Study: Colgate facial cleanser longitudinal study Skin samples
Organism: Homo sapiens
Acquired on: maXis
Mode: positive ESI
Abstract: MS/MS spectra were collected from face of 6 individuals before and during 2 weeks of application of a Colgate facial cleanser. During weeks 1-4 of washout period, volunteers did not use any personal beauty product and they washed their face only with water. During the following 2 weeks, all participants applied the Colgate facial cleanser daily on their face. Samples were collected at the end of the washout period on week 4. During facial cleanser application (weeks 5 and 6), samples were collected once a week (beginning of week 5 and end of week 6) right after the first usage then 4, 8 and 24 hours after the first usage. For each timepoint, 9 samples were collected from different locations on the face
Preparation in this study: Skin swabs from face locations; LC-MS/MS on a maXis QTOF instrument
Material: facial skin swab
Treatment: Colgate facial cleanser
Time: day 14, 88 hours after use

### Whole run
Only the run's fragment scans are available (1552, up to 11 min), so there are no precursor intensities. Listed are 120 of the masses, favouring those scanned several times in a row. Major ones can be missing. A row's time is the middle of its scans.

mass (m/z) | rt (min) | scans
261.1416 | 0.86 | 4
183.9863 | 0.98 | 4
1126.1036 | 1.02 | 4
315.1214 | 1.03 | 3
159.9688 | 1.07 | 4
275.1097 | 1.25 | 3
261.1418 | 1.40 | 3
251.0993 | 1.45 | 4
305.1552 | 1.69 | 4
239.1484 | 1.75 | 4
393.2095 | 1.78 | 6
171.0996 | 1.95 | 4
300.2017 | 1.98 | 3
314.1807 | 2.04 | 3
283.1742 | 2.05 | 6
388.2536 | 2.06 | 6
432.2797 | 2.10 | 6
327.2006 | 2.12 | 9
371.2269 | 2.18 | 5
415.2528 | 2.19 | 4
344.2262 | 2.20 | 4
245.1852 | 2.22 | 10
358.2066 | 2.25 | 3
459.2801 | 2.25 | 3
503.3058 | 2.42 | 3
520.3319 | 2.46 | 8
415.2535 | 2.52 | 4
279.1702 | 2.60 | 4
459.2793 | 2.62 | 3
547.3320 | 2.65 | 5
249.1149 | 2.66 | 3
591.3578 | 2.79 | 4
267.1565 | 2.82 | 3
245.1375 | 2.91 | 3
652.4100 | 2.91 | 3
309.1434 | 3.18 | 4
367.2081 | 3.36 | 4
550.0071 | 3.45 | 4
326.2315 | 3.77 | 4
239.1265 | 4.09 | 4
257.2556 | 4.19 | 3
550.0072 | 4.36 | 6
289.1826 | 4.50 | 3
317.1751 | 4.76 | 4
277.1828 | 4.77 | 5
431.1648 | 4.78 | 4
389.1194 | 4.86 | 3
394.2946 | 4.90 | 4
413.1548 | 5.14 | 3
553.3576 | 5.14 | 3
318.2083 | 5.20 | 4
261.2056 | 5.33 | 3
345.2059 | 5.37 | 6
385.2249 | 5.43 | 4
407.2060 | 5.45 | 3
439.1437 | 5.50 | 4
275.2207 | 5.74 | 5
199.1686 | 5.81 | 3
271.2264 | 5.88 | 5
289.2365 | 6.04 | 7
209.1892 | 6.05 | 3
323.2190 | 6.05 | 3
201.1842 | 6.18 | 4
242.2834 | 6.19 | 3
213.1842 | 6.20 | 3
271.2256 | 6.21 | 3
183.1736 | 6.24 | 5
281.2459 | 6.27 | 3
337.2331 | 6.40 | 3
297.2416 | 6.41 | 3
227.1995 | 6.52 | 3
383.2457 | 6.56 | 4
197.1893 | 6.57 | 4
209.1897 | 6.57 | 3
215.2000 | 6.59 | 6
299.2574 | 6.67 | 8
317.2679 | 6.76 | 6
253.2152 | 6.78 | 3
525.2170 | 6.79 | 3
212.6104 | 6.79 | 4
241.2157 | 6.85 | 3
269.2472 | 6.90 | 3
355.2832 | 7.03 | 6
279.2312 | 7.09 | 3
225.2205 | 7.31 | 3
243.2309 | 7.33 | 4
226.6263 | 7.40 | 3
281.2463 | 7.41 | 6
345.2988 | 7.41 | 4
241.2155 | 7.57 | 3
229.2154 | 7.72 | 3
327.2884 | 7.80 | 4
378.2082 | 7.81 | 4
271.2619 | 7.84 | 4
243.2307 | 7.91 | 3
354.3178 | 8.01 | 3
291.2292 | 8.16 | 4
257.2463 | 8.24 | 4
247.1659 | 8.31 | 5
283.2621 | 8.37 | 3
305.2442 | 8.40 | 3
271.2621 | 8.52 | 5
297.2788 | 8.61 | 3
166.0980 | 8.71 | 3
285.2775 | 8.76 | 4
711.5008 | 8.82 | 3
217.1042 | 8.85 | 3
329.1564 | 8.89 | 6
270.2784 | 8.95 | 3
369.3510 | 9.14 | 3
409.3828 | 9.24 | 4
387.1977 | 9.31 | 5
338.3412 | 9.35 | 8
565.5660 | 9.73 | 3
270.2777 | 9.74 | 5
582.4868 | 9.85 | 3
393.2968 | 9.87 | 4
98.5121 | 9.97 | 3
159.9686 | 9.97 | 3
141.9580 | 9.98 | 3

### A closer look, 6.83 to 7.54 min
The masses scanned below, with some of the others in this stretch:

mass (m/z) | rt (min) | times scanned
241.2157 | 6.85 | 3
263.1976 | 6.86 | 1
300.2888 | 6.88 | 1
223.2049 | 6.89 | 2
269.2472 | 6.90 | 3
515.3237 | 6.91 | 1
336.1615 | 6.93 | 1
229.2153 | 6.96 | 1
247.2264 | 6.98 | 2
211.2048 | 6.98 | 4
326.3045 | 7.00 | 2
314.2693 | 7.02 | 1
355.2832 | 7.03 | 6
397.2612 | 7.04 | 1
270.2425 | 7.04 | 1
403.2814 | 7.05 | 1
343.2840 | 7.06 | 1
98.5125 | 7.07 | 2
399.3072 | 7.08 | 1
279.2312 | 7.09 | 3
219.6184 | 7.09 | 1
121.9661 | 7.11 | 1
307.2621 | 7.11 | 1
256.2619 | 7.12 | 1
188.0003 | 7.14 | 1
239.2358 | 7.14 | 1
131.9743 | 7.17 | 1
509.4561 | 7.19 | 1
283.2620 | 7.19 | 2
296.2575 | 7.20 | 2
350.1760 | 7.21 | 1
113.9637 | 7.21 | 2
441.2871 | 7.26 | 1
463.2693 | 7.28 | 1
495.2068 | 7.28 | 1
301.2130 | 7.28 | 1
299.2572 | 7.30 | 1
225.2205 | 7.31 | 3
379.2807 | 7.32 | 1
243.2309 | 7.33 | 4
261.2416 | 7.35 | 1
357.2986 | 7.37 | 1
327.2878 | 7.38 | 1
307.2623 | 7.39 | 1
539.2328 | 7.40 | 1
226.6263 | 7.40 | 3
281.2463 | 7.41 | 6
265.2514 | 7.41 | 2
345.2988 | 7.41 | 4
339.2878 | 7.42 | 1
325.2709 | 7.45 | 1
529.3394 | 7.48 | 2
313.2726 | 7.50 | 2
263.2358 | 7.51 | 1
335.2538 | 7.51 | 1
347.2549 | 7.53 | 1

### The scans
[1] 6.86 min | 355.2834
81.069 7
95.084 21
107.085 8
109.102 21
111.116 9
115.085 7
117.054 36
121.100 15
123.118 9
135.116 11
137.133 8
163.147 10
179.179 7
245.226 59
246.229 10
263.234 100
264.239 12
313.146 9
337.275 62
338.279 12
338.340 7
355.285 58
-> Likely the lipid MG 18:2 (C21H38O4, [M+H]+).
Annotated peaks: 355.285 C21H39O4+ (precursor); 337.275 C21H37O3+; 263.234 C18H31O+; 245.226 C18H29+; 179.179 C13H23+; 163.147 C12H19+; 137.133 C10H17+; 135.116 C10H15+; 123.118 C9H15+; 117.054 C5H9O3+; 111.116 C8H15+; 109.102 C8H13+; 107.085 C8H11+; 95.084 C7H11+; 81.069 C6H9+

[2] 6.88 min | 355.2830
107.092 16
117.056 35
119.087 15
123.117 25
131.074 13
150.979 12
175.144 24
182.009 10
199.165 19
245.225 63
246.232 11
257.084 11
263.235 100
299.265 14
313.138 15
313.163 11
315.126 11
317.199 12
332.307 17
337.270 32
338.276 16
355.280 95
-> Formula candidates: C21H39O4+ 0.88. The first would be C21H38O4 as [M+H]+. If C21H39O4+: assigned ions: 263.235 C18H31O+, 245.225 C18H29+, 123.117 C9H15+, 117.056 C5H9O3+. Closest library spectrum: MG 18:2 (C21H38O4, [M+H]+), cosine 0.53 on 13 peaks; too weak to name it.

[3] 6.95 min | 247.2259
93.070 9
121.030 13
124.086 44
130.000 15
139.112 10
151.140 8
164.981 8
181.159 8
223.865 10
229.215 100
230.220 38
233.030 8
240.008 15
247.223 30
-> Ion formula probably C14H31O3+. A better scan would help confirm this.

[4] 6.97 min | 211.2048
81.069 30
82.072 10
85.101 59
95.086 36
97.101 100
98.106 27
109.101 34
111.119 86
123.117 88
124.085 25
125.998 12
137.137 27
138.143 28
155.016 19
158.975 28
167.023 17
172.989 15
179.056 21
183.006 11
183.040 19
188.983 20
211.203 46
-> Likely formula C14H26O ([M+H]+, ion C14H27O+).

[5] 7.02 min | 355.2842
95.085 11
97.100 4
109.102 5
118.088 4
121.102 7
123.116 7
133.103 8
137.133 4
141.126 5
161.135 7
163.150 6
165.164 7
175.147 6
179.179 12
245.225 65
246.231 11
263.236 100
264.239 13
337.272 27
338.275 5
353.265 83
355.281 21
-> Likely formula C21H38O4 ([M+H]+, ion C21H39O4+).
Annotated peaks: 355.281 C21H39O4+ (precursor); 337.272 C21H37O3+; 263.236 C18H31O+; 245.225 C18H29+; 179.179 C13H23+; 175.147 C13H19+; 165.164 C12H21+; 123.116 C9H15+; 121.102 C9H13+; 109.102 C8H13+; 97.100 C7H13+; 95.085 C7H11+

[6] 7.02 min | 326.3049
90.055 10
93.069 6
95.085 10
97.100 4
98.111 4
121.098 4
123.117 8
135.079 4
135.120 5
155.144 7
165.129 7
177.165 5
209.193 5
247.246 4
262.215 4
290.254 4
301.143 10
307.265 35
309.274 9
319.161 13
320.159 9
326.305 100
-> The ion is C20H40NO2+.

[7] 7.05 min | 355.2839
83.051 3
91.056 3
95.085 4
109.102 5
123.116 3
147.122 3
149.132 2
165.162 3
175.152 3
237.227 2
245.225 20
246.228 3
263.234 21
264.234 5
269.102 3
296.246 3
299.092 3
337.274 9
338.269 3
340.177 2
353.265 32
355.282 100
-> The ion is C21H39O4+.

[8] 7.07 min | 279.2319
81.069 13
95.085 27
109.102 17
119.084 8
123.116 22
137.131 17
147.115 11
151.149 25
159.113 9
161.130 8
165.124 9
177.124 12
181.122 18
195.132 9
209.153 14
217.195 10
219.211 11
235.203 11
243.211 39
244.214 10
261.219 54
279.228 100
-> Losses from the precursor: 2 H2O to 243.211, C2H4O2 to 219.211. Fragments with one fitting formula: 151.149 C11H19+, 123.116 C9H15+, 109.102 C8H13+, 95.085 C7H11+, 81.069 C6H9+. No formula scored well. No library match.

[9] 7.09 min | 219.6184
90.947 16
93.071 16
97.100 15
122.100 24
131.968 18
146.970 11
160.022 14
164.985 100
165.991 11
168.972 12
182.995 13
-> No formula scored well. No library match.

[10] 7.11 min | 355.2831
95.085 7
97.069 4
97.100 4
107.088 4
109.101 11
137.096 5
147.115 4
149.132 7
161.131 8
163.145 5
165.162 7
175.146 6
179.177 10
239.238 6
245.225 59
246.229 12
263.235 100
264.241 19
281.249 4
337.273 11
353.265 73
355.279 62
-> Losses from the precursor: H2O to 337.273. Fragments with one fitting formula: 109.101 C8H13+, 95.085 C7H11+. No formula scored well. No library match.

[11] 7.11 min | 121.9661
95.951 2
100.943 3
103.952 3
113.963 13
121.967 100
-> Reads as inorganic or metal-containing ion.

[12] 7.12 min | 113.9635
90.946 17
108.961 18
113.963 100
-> Reads as inorganic or metal-containing ion. A better scan would help confirm this.

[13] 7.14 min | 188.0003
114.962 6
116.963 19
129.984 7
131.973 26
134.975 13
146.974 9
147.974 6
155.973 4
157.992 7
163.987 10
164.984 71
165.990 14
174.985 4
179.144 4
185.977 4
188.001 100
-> Reads as inorganic or metal-containing ion.

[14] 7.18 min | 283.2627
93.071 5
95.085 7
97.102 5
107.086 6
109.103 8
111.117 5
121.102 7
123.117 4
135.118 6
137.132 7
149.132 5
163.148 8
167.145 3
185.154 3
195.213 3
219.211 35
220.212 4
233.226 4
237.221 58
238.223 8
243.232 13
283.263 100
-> Likely formula C18H34O2 ([M+H]+, ion C18H35O2+).
Annotated peaks: 283.263 C18H35O2+ (precursor); 243.232 C15H31O2+; 237.221 C16H29O+; 233.226 C17H29+; 219.211 C16H27+; 185.154 C11H21O2+; 149.132 C11H17+; 137.132 C10H17+; 135.118 C10H15+; 123.117 C9H15+; 121.102 C9H13+; 111.117 C8H15+; 107.086 C8H11+; 97.102 C7H13+; 95.085 C7H11+; 93.071 C7H9+

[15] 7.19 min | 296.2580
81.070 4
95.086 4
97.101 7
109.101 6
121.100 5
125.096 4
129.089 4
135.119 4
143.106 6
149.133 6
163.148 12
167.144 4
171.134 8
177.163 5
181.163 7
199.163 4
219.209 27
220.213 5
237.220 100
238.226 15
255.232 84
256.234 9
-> Ion formula probably C18H34NO2+. A better scan would help confirm this.
Annotated peaks: 255.232 C16H31O2+; 237.220 C16H29O+; 219.209 C16H27+; 177.163 C13H21+; 163.148 C12H19+; 149.133 C11H17+; 143.106 C8H15O2+; 121.100 C9H13+; 109.101 C8H13+; 97.101 C7H13+

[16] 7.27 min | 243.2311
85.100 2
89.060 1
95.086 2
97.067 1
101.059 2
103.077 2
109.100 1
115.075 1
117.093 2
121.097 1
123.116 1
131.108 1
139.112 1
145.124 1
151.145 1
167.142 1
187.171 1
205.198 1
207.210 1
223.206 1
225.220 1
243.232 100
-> The ion is C15H31O2+. A better scan would help confirm this.

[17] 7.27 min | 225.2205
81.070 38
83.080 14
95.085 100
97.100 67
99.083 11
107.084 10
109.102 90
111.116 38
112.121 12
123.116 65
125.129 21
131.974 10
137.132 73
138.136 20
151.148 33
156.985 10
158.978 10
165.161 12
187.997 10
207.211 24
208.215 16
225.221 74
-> The ion is C15H29O+.
Annotated peaks: 225.221 C15H29O+ (precursor); 207.211 C15H27+; 151.148 C11H19+; 137.132 C10H17+; 123.116 C9H15+; 111.116 C8H15+; 109.102 C8H13+; 107.084 C8H11+; 97.100 C7H13+; 95.085 C7H11+; 81.070 C6H9+

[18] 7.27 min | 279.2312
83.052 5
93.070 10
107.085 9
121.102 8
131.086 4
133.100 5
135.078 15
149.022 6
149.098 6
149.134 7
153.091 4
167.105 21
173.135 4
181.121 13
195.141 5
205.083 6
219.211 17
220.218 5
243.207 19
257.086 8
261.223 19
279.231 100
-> The ion is C18H31O2+. A better scan would help confirm this.

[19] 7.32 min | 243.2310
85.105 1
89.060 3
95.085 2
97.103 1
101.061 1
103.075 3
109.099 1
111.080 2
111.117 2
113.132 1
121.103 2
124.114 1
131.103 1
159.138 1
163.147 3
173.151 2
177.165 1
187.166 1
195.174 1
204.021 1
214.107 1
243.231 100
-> Likely formula C15H30O2 ([M+H]+, ion C15H31O2+).

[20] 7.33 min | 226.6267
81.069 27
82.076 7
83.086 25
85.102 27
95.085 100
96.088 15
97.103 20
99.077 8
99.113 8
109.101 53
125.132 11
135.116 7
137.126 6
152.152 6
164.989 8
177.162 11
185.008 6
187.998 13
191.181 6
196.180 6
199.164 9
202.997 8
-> No formula scored well. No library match.

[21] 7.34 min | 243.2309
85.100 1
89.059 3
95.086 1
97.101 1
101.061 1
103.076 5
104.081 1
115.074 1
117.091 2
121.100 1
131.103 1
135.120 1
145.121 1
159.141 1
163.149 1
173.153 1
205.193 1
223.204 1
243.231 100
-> Likely formula C15H30O2 ([M+H]+, ion C15H31O2+).
Annotated peaks: 243.231 C15H31O2+ (precursor); 173.153 C10H21O2+; 163.149 C12H19+; 121.100 C9H13+; 117.091 C6H13O2+; 115.074 C6H11O2+; 103.076 C5H11O2+; 97.101 C7H13+; 95.086 C7H11+; 85.100 C6H13+
Ranked candidates for C15H30O2 [M+H]+: Pentadecanoic acid, CCCCCCCCCCCCCCC(=O)O 0.21; Methyl tetradecanoate, CCCCCCCCCCCCCC(=O)OC 0.06; none of these 0.73

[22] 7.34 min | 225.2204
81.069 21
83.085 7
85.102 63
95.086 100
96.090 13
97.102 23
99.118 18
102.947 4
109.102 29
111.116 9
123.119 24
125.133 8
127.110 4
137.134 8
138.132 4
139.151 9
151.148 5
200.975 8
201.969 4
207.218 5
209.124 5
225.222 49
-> The ion is C15H29O+.
Annotated peaks: 225.222 C15H29O+ (precursor); 151.148 C11H19+; 125.133 C9H17+; 111.116 C8H15+; 109.102 C8H13+; 99.118 C7H15+; 97.102 C7H13+; 95.086 C7H11+; 85.102 C6H13+; 83.085 C6H11+; 81.069 C6H9+

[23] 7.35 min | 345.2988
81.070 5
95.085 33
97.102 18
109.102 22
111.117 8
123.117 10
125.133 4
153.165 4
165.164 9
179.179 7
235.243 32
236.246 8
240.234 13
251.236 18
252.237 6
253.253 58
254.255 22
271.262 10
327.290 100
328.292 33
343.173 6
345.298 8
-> A weak lead: MG 17:0, C20H40O4, [M+H]+.
Annotated peaks: 345.298 C20H41O4+ (precursor); 327.290 C20H39O3+; 271.262 C17H35O2+; 253.253 C17H33O+; 251.236 C17H31O+; 235.243 C17H31+; 179.179 C13H23+; 165.164 C12H21+; 153.165 C11H21+; 125.133 C9H17+; 123.117 C9H15+; 111.117 C8H15+; 109.102 C8H13+; 97.102 C7H13+; 95.085 C7H11+; 81.070 C6H9+

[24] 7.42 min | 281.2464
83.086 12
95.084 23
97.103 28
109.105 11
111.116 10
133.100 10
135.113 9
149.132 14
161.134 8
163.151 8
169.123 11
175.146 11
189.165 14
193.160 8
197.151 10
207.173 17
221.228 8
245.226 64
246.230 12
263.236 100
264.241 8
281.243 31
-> The ion is C18H33O2+.
Annotated peaks: 263.236 C18H31O+; 245.226 C18H29+; 221.228 C16H29+; 207.173 C14H23O+; 193.160 C13H21O+; 169.123 C10H17O2+; 149.132 C11H17+; 133.100 C10H13+; 111.116 C8H15+; 95.084 C7H11+; 83.086 C6H11+

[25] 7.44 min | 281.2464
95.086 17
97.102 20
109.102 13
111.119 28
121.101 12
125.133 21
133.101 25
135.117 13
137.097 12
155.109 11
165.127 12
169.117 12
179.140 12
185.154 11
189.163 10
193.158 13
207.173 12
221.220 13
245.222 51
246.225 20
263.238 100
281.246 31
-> The ion is C18H33O2+.
Annotated peaks: 281.246 C18H33O2+ (precursor); 263.238 C18H31O+; 207.173 C14H23O+; 193.158 C13H21O+; 185.154 C11H21O2+; 165.127 C11H17O+; 137.097 C9H13O+; 135.117 C10H15+; 133.101 C10H13+; 125.133 C9H17+; 121.101 C9H13+; 109.102 C8H13+; 97.102 C7H13+; 95.086 C7H11+

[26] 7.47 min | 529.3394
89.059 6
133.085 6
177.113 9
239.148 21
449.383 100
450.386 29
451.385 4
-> Likely formula C25H52O9S ([M+H]+, ion C25H53O9S+).
Annotated peaks: 449.383 C25H53O6+; 239.148 C10H23O6+; 177.113 C8H17O4+; 133.085 C6H13O3+; 89.059 C4H9O2+
Ranked candidates for C25H52O9S [M+H]+: CCCCCCCCCCCCCCCOCCOCCOCCOCCOCCOS(=O)(=O)O 0.46; none of these 0.54

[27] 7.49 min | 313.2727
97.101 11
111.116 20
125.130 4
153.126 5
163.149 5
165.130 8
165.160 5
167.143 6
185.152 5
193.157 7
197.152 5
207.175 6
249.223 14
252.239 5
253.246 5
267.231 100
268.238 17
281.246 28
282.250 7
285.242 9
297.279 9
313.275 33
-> The ion is C19H37O3+.
Annotated peaks: 313.275 C19H37O3+ (precursor); 285.242 C17H33O3+; 281.246 C18H33O2+; 267.231 C17H31O2+; 197.152 C12H21O2+; 185.152 C11H21O2+; 167.143 C11H19O+; 163.149 C12H19+; 111.116 C8H15+; 97.101 C7H13+

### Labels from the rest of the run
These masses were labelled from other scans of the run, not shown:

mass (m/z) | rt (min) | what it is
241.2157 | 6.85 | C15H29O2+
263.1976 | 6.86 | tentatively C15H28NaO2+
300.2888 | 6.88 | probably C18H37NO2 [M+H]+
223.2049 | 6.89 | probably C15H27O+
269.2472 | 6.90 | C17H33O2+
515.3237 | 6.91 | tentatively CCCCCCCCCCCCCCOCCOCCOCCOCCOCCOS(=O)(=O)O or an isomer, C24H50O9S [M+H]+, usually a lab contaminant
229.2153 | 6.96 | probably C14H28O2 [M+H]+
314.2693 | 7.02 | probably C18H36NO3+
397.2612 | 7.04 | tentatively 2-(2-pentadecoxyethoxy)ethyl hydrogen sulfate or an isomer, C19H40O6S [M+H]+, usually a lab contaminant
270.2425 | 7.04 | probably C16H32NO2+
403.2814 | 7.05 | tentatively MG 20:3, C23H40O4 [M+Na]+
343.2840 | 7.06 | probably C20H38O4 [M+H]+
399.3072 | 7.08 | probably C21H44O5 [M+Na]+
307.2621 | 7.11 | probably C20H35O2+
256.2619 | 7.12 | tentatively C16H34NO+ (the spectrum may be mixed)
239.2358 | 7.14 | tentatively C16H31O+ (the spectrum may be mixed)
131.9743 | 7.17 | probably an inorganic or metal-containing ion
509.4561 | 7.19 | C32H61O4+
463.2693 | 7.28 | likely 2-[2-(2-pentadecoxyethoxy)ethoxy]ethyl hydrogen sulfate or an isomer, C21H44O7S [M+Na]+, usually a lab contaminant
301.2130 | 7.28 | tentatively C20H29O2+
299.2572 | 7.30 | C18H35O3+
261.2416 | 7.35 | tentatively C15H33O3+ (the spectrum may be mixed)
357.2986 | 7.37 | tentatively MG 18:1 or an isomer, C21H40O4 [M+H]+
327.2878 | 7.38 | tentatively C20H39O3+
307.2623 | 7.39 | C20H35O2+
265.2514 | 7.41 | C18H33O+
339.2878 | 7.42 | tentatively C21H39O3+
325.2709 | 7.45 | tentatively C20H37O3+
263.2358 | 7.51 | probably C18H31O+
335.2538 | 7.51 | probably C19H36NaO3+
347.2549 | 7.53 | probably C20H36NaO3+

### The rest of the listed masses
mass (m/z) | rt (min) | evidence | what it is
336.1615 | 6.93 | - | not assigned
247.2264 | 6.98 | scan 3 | tentatively C14H31O3+
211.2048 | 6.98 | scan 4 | probably C14H26O [M+H]+
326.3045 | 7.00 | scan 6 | probably C20H40NO2+
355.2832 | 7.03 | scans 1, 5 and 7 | likely MG 18:2, C21H38O4 [M+H]+
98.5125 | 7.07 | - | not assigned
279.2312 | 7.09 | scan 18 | probably C18H31O2+
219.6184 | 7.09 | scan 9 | not assigned
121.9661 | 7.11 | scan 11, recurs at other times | probably an inorganic or metal-containing ion (perhaps background, or a peak's tail)
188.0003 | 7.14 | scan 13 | probably an inorganic or metal-containing ion
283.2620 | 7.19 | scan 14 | probably C18H34O2 [M+H]+
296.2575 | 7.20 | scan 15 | tentatively C18H34NO2+
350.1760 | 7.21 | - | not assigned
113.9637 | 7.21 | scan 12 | probably an inorganic or metal-containing ion
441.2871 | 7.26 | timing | probably [M+H]+ of the molecule that gives 463.2693 (C21H44O7S), usually a lab contaminant
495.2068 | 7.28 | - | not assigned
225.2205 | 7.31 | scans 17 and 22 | C15H29O+
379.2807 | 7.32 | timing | probably [M+Na]+ of the molecule that gives 357.2986 (tentatively MG 18:1 or an isomer)
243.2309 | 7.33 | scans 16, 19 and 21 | probably C15H30O2 [M+H]+
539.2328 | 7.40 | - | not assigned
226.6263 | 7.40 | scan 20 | not assigned
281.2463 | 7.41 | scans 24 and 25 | C18H33O2+
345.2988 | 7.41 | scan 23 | tentatively MG 17:0, C20H40O4 [M+H]+
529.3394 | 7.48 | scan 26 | probably C25H52O9S [M+H]+
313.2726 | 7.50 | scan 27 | C19H37O3+

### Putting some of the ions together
- At 7.28 min, 2 masses probably come from one molecule, likely 2-[2-(2-pentadecoxyethoxy)ethoxy]ethyl hydrogen sulfate or an isomer (C21H44O7S), usually a lab contaminant: 463.2693 [M+Na]+ and 441.2871 [M+H]+.
- At 7.37 min, 2 masses probably come from one molecule, tentatively MG 18:1 or an isomer (C21H40O4): 357.2986 [M+H]+ and 379.2807 [M+Na]+.